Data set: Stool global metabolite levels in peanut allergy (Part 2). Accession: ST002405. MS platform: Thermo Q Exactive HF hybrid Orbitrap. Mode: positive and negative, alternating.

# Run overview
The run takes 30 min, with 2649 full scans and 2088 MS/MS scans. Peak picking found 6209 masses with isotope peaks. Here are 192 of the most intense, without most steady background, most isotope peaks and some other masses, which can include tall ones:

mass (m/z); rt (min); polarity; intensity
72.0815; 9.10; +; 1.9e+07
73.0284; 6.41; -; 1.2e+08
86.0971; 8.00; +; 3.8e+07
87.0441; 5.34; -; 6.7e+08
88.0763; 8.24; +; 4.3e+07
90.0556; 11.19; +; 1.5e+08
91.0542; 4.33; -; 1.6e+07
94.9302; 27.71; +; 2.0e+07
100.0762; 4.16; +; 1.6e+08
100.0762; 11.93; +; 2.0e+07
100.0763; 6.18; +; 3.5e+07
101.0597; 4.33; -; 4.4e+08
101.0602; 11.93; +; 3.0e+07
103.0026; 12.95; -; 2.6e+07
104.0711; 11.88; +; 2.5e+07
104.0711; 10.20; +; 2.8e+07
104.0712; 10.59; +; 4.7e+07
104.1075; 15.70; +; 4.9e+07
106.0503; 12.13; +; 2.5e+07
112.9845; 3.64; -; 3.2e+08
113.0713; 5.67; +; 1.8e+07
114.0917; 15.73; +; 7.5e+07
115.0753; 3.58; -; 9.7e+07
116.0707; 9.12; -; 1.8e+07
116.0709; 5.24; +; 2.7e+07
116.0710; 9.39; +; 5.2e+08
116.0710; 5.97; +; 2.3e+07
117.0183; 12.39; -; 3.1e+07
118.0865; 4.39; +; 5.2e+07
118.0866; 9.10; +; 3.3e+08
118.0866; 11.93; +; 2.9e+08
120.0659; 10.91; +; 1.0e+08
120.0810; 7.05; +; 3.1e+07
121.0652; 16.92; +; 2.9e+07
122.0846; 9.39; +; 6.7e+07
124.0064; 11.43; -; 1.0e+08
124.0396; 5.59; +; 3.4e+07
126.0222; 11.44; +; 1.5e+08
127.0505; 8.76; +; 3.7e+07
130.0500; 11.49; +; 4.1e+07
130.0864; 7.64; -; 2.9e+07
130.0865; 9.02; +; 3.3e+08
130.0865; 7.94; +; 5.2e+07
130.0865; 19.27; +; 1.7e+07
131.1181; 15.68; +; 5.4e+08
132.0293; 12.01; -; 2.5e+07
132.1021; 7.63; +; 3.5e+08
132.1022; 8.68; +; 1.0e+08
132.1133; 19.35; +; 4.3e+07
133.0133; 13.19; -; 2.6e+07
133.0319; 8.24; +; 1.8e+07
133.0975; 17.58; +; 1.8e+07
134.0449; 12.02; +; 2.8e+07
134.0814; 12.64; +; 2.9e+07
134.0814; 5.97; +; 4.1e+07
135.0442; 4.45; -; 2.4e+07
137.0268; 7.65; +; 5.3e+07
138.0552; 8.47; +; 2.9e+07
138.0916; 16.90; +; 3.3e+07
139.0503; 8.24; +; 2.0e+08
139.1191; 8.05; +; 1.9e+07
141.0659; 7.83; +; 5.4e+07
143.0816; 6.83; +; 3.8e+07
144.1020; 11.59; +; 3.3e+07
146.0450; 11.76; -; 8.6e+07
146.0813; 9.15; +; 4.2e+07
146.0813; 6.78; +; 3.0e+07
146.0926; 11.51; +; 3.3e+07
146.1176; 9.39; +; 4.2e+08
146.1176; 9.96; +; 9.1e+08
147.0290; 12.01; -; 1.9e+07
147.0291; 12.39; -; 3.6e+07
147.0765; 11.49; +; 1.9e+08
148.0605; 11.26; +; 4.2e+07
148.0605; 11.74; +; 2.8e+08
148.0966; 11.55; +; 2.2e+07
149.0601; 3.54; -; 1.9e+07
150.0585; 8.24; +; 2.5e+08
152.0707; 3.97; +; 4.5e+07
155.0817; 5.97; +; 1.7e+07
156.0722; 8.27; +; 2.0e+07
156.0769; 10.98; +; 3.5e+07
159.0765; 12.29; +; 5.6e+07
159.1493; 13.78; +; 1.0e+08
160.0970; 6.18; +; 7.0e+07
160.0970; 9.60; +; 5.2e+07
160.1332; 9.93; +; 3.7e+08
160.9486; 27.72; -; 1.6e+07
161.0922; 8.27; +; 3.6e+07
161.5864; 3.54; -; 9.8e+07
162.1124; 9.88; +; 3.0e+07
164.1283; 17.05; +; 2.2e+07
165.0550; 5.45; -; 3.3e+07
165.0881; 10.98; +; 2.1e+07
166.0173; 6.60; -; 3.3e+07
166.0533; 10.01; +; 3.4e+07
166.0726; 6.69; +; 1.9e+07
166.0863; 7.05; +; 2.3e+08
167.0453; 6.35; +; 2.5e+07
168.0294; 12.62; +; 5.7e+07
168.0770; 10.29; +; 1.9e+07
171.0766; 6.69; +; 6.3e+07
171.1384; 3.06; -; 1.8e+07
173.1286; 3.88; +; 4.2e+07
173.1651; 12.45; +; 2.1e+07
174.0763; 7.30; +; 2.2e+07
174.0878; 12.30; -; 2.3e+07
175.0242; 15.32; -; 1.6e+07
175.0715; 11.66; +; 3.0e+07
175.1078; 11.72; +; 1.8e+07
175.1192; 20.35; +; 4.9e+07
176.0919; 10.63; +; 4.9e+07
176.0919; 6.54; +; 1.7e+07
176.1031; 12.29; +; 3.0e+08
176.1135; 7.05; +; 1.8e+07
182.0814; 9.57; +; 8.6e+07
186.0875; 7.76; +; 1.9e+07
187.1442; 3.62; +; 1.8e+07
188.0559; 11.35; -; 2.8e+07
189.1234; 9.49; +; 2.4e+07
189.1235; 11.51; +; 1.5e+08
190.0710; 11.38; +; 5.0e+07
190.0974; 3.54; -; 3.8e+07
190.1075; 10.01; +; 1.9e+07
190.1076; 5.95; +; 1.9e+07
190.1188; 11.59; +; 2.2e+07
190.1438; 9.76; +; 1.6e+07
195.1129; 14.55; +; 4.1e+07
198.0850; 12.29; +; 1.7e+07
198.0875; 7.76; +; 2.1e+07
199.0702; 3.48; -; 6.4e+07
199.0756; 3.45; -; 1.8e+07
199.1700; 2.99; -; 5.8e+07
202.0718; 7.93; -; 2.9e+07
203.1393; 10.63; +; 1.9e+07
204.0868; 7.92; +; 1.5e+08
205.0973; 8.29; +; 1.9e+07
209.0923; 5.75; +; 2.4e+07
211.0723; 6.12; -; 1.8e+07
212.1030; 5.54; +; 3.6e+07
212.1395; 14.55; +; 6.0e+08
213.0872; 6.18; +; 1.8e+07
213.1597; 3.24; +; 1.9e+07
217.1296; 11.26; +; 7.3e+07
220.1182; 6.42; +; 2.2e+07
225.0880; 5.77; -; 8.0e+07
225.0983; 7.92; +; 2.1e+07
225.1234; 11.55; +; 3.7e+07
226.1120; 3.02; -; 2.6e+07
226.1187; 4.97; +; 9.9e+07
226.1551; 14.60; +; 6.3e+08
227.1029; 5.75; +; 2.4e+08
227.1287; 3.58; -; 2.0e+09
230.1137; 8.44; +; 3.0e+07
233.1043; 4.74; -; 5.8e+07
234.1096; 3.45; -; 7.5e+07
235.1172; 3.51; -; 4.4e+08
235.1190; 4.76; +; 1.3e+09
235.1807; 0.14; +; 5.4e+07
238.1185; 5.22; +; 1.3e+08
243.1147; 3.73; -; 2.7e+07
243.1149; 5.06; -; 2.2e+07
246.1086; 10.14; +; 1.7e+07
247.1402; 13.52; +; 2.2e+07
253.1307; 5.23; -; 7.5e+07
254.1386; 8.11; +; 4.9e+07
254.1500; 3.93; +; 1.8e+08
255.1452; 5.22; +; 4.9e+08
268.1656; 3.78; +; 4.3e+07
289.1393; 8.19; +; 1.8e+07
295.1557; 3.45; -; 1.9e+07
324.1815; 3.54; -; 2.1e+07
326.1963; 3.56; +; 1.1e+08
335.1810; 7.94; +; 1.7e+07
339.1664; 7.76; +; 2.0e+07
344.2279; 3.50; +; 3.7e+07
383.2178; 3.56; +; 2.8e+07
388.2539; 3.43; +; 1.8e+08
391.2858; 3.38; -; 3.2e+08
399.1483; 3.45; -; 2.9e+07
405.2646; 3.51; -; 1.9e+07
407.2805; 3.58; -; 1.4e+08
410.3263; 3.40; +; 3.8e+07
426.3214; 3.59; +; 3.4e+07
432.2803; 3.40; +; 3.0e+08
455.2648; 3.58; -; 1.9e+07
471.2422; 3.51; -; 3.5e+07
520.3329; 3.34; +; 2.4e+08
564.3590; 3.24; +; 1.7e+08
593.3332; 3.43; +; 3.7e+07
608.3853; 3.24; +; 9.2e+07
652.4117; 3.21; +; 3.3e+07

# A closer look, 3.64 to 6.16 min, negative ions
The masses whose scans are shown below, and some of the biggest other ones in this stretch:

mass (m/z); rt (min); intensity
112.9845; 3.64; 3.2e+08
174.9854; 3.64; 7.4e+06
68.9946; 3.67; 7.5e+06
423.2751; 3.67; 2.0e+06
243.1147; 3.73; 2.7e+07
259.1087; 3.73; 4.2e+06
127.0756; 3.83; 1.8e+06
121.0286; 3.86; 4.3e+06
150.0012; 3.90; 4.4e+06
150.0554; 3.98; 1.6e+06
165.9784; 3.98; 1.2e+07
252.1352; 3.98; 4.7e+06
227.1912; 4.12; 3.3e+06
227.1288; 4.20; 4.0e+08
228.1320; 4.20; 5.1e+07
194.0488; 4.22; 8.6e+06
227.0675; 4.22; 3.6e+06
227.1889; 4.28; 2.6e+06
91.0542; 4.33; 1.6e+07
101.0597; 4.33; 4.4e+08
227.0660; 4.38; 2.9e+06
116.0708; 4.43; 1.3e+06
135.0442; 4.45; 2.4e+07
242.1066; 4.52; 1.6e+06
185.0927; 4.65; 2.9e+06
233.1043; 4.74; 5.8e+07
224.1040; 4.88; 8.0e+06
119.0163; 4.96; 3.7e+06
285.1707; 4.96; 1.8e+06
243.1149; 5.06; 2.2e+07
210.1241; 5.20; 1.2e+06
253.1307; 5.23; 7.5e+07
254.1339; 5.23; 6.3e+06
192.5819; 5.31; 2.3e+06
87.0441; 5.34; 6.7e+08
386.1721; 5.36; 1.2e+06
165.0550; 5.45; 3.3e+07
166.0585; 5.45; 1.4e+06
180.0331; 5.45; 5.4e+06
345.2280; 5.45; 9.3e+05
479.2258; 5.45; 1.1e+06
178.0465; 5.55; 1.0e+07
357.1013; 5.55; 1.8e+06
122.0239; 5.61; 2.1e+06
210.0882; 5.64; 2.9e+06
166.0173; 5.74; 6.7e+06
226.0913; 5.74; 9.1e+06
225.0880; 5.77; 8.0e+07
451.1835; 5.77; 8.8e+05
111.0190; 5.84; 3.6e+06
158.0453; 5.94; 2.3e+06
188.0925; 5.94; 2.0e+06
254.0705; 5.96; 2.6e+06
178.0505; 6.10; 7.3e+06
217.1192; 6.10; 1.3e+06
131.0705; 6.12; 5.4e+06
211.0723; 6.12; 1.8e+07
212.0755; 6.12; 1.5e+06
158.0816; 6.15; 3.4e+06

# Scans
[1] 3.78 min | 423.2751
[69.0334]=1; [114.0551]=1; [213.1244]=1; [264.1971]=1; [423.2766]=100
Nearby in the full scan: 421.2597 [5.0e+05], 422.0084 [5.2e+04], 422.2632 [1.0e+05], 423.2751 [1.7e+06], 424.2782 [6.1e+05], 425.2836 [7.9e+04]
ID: Tentative composition C24H39O6-.

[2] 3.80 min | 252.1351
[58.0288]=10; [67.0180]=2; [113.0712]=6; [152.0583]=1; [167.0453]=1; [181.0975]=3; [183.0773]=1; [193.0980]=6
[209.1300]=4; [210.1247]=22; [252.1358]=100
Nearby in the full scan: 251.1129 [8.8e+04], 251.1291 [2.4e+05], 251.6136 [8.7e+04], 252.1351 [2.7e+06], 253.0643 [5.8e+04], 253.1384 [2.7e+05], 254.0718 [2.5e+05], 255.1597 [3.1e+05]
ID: Losses from the precursor: C2H2O to 210.1247, HNCO to 209.1300.

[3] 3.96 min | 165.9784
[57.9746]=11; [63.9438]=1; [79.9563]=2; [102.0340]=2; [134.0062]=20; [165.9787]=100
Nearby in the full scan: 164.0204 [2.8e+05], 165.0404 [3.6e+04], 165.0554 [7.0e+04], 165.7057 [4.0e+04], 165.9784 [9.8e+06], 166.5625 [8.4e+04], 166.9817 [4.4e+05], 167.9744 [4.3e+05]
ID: The ion is C7H4NS2-. This scan alone may not settle the call.

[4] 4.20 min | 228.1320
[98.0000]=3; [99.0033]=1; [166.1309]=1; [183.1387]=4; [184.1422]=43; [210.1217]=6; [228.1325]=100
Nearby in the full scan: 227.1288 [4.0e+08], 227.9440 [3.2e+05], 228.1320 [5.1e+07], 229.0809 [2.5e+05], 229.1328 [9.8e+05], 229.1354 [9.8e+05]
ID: Tentative composition C12H19O4-. The selected precursor is its M+1 isotope peak.

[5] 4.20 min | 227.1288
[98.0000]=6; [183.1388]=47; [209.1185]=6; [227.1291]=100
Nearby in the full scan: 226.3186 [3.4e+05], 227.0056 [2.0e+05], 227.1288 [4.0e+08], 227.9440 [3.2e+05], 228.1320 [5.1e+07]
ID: Ion C12H19O4-, likely [M-H]- of C12H20O4; structure open. Estimated probability 0.98. Likely class: Fatty Acyls.
Fragment ions:
m/z 227.1291 C12H19O4- (precursor)
m/z 209.1185 C12H17O3- loss of H2O
m/z 183.1388 C11H19O2- loss of CO2

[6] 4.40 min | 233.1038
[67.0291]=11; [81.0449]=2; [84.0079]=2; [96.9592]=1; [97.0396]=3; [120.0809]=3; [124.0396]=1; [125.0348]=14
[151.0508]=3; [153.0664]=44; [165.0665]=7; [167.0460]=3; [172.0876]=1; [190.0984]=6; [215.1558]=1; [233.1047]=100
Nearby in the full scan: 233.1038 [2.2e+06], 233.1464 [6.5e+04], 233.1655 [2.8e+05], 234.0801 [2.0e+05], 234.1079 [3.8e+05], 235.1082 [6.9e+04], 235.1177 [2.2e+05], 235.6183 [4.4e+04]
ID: Tentatively Cyclo(his-pro), O=C1C(Cc2cnc[nH]2)N=C(O)C2CCCN12 (C11H14N4O2, [M-H]-). The call may need more than this one scan. Estimated probability 0.52.
Chance of each structure for C11H14N4O2 [M-H]-:
52% Cyclo(his-pro), O=C1C(Cc2cnc[nH]2)N=C(O)C2CCCN12
3% C=C1NC(=O)C(Cc2cnc[nH]2)N(CC)C1=O (in silico)
45% something else
Fragment ions:
m/z 233.1047 C11H13N4O2- (precursor)
m/z 190.0984 C10H12N3O- loss of HNCO
m/z 165.0665 C8H9N2O2- loss of C3H4N2
m/z 153.0664 C7H9N2O2- loss of C4H4N2
m/z 151.0508 C7H7N2O2- loss of C4H6N2

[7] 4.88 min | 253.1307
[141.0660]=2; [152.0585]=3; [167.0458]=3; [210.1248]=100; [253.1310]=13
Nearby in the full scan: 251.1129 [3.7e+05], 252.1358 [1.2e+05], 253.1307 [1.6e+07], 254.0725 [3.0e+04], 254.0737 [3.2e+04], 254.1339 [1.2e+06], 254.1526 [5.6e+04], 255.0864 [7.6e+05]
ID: Ion C11H17N4O3-, likely [M-H]- of C11H18N4O3; structure open. Estimated probability 0.96.
Chance of each structure for C11H18N4O3 [M-H]-:
7% NC(=O)CN1CCC(NC(=O)C2CCCN2)C1=O
3% NC(=O)NCCCC1NC(=O)C2CCCN2C1=O (in silico)
90% something else
Fragment ions:
m/z 253.1310 C11H17N4O3- (precursor)
m/z 210.1248 C10H16N3O2- loss of HNCO

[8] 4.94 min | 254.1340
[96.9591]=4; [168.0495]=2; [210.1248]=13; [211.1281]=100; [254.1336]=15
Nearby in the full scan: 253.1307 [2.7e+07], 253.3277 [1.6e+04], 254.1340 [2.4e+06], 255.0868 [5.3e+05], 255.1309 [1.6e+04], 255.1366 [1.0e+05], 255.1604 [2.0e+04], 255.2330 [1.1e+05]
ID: The ion is C11H17N4O3-. The selected precursor is its M+1 isotope peak.

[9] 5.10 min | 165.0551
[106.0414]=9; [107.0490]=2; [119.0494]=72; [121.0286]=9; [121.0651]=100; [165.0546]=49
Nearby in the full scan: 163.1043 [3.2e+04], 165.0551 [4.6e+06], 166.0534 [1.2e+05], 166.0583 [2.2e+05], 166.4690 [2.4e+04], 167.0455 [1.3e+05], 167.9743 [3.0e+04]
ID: The ion is C9H9O3-. This scan alone may not settle the call.

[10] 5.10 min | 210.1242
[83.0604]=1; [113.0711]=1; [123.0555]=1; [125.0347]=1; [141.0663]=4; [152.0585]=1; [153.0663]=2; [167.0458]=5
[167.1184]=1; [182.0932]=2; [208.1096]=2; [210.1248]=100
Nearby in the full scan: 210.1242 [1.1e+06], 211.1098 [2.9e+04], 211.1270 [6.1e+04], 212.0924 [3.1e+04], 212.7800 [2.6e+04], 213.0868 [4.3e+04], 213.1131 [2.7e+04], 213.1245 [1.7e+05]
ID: This mass peaks at the same time as that of scan 7, which has this ion among its fragments, so it may be a piece formed before the scan. Going by this scan only: Losses from the precursor: C2H4 to 182.0932, HNCO to 167.1184.

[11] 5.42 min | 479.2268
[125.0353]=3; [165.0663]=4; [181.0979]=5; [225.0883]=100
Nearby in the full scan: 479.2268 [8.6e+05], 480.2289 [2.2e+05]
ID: No confident match or formula.

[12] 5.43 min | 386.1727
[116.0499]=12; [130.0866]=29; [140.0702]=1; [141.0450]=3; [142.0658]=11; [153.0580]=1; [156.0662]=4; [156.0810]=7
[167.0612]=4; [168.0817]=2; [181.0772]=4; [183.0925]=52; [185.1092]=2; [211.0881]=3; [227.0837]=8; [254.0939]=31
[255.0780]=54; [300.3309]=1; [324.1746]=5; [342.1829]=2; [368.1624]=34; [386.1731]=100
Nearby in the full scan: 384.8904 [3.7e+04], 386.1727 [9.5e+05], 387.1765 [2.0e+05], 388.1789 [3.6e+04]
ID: Ion C20H24N3O5-, likely [M-H]- of C20H25N3O5; structure open. Estimated probability 0.99.
Fragment ions:
m/z 386.1731 C20H24N3O5- (precursor)
m/z 368.1624 C20H22N3O4- loss of H2O
m/z 342.1829 C19H24N3O3- loss of CO2
m/z 255.0780 C14H11N2O3-
m/z 254.0939 C14H12N3O2-
m/z 227.0837 C13H11N2O2-
m/z 211.0881 C13H11N2O-
m/z 183.0925 C12H11N2-
m/z 181.0772 C12H9N2-
m/z 168.0817 C12H10N-
m/z 167.0612 C11H7N2-
m/z 156.0662 C7H10NO3-
m/z 142.0658 C10H8N-
m/z 116.0499 C8H6N-

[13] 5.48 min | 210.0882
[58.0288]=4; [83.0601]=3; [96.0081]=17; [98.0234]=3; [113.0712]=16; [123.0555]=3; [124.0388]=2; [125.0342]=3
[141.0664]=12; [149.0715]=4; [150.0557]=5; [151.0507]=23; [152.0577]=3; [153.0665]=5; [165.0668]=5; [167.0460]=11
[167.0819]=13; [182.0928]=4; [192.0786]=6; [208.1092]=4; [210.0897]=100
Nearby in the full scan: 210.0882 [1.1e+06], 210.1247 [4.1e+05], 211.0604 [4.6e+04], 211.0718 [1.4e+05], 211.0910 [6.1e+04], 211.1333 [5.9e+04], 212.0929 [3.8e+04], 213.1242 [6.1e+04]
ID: Losses from the precursor: H2O to 192.0786, CO to 182.0928, HNCO to 167.0819, CH3NO to 165.0668.

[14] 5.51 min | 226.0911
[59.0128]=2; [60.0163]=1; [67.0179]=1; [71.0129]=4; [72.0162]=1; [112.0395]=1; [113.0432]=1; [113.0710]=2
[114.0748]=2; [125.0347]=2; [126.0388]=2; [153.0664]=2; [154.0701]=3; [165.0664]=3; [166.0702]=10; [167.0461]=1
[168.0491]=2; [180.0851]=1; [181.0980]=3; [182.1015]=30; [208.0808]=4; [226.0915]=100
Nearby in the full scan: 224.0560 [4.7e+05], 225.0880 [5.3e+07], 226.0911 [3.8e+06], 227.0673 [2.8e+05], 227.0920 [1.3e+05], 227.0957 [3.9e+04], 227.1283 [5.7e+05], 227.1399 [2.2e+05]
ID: Candidate ion formulas, none certain: C11H16NO2S- 0.81. If right, neutral C11H17NO2S, [M-H]-. Assuming C11H16NO2S-: assigned product ions: 208.0808 C11H14NOS-, 182.1015 C10H16NS-, 180.0851 C10H14NS-, 168.0491 C8H10NOS-, 166.0702 C9H12NS-, 154.0701 C8H12NS-, 126.0388 C6H8NS-. Losses from the precursor: H2O to 208.0808, CO2 to 182.1015, C2H4O2 to 166.0702.

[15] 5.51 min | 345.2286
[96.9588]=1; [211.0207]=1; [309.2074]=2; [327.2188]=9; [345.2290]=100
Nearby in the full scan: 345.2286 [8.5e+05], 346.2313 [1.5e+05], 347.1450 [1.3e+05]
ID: Ion C18H33O6-, likely [M-H]- of C18H34O6; structure open. Estimated probability 0.99. Likely class: Fatty Acyls.
Chance of each structure for C18H34O6 [M-H]-:
23% Phloionic acid, O=C(O)CCCCCCCC(O)C(O)CCCCCCCC(=O)O
5% O=C(O)CCCCCCCCC(O)C(O)CCCCCCC(=O)O (in silico)
4% 13-(2,3-dihydroxycyclopentyl)-6,7-dihydroxytridecanoic acid, O=C(O)CCCCC(O)C(O)CCCCCCC1CCC(O)C1O
3% O=C(O)CCCCCCCCCC(O)C(O)CCCCCC(=O)O (in silico)
65% something else
Fragment ions:
m/z 345.2290 C18H33O6- (precursor)
m/z 327.2188 C18H31O5- loss of H2O
m/z 309.2074 C18H29O4- loss of 2 H2O

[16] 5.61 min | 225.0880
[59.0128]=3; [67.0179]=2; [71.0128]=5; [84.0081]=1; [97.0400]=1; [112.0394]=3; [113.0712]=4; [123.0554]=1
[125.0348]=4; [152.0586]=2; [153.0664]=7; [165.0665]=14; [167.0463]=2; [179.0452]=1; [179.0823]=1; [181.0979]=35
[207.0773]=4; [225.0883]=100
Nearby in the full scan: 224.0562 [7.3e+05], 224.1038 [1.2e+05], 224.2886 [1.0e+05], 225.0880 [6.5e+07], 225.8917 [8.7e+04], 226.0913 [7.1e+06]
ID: Losses from the precursor: H2O to 207.0773, CO2 to 181.0979, C2H4O2 to 165.0665.

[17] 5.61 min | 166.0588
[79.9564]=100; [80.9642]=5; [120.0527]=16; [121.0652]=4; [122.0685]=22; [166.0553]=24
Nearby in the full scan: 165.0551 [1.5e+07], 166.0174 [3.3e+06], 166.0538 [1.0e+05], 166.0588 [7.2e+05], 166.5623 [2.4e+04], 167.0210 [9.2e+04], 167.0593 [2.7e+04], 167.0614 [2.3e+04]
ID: Unknown. The spectrum may be mixed.

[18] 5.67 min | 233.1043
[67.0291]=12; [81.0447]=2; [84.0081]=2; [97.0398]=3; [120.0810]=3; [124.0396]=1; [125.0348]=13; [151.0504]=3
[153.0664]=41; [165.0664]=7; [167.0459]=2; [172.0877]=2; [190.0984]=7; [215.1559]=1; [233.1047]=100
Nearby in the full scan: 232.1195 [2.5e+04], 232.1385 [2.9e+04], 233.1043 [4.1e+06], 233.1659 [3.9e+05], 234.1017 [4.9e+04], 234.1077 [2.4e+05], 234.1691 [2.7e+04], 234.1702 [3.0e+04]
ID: Tentatively Cyclo(his-pro), O=C1C(Cc2cnc[nH]2)N=C(O)C2CCCN12 (C11H14N4O2, [M-H]-). The call may need more than this one scan. Estimated probability 0.53.
Chance of each structure for C11H14N4O2 [M-H]-:
53% Cyclo(his-pro), O=C1C(Cc2cnc[nH]2)N=C(O)C2CCCN12
3% C=C1NC(=O)C(Cc2cnc[nH]2)N(CC)C1=O (in silico)
44% something else
Fragment ions:
m/z 233.1047 C11H13N4O2- (precursor)
m/z 190.0984 C10H12N3O- loss of HNCO
m/z 165.0664 C8H9N2O2- loss of C3H4N2
m/z 153.0664 C7H9N2O2- loss of C4H4N2

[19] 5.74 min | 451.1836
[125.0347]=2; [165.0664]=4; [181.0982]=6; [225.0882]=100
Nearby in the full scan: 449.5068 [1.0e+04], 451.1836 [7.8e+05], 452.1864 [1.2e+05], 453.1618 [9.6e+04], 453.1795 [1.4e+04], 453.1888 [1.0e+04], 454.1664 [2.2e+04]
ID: The ion is C20H27N4O8-. Estimated probability 0.98. Likely class: Carboxylic acids and derivatives. This ion alone may not settle the call.
Fragment ions:
m/z 225.0882 C10H13N2O4-
m/z 181.0982 C9H13N2O2-

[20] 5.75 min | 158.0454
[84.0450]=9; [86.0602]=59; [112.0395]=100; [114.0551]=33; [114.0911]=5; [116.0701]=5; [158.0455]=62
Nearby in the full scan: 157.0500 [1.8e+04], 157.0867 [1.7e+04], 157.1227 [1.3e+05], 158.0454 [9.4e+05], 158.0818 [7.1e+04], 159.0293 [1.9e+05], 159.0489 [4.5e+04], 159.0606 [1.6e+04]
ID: Losses from the precursor: CO2 to 114.0551, CH2O2 to 112.0395. By mass alone: 84.0450 C4H6NO-.

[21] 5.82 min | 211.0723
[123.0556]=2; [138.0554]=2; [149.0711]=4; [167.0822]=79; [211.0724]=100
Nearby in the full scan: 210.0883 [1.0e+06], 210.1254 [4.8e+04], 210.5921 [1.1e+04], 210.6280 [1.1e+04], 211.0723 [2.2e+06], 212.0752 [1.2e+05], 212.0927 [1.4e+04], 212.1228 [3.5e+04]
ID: Ion C9H11N2O4-, likely [M-H]- of C9H12N2O4; structure open. Estimated probability 0.99.
Fragment ions:
m/z 211.0724 C9H11N2O4- (precursor)
m/z 167.0822 C8H11N2O2- loss of CO2

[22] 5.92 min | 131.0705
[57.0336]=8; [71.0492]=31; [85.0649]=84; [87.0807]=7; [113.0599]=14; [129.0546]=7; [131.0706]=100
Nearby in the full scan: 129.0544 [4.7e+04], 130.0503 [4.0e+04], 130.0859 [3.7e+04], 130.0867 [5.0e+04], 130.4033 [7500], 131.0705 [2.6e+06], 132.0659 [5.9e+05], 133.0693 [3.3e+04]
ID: Losses from the precursor: H2O to 113.0599, CH2O2 to 85.0649, C2H4O2 to 71.0492.

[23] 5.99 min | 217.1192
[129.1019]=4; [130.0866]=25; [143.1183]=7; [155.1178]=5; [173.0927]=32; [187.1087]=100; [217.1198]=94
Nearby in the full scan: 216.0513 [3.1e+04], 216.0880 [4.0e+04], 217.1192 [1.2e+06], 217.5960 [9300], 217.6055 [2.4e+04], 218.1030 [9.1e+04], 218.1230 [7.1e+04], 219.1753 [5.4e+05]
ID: Candidate ion formulas, none certain: C9H17N2O4- 0.69. Assuming C9H17N2O4-: fragment formulas: 187.1087 C8H15N2O3-, 173.0927 C7H13N2O3-, 143.1183 C7H15N2O-. Losses from the precursor: CH2O to 187.1087.

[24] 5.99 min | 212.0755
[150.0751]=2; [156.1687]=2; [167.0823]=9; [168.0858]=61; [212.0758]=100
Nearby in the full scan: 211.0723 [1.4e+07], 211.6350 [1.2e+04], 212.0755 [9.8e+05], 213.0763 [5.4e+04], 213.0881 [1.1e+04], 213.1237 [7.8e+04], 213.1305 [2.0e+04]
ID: Tentative composition C10H14NO2S-. Estimated probability 0.62.
Fragment ions:
m/z 212.0758 C10H14NO2S- (precursor)
m/z 168.0858 C9H14NS- loss of CO2

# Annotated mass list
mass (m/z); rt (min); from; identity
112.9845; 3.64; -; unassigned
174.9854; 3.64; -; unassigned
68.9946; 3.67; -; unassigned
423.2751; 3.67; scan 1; tentatively C24H39O6-
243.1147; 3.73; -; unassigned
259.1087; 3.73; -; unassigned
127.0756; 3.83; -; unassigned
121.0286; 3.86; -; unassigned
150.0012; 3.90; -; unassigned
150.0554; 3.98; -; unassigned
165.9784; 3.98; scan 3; probably C7H4NS2-
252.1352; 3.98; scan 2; unassigned
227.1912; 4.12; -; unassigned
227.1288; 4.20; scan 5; probably C12H20O4 [M-H]-
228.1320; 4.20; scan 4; perhaps an isotope peak of C12H19O4-
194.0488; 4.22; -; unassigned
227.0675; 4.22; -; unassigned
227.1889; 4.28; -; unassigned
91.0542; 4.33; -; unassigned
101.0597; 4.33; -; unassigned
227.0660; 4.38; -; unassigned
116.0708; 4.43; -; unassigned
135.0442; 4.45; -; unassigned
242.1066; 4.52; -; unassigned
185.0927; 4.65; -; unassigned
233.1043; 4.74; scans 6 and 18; tentatively Cyclo(his-pro), C11H14N4O2 [M-H]-
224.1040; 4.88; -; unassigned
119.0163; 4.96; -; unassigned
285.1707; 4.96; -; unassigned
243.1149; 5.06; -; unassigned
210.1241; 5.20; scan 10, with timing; probably an in-source fragment of the molecule that gives 253.1307 (C11H18N4O3)
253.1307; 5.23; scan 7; probably C11H18N4O3 [M-H]-
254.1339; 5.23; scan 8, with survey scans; probably an isotope peak of 253.1307
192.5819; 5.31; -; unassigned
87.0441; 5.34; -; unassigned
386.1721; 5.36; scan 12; probably C20H25N3O5 [M-H]-
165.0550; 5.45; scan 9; probably C9H9O3-
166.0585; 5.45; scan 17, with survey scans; probably an isotope peak of 165.0550
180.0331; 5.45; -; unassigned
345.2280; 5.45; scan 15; probably C18H34O6 [M-H]-
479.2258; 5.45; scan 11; unassigned
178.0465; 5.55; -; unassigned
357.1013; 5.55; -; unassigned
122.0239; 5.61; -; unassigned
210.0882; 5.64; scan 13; unassigned
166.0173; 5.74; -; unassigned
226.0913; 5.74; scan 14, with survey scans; probably an isotope peak of 225.0880
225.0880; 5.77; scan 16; unassigned
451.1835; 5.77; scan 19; probably C20H27N4O8-
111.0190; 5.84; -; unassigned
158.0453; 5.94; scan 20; unassigned
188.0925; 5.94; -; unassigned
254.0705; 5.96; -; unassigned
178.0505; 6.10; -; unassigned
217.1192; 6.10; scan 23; unassigned
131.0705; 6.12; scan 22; unassigned
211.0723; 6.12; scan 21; probably C9H12N2O4 [M-H]-
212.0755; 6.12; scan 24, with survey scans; probably an isotope peak of 211.0723, and not the ion that its scan alone suggests
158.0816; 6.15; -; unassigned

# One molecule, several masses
- At 5.23 min, 2 masses probably come from one molecule, C11H18N4O3: 253.1307 [M-H]- and 210.1241 fragment.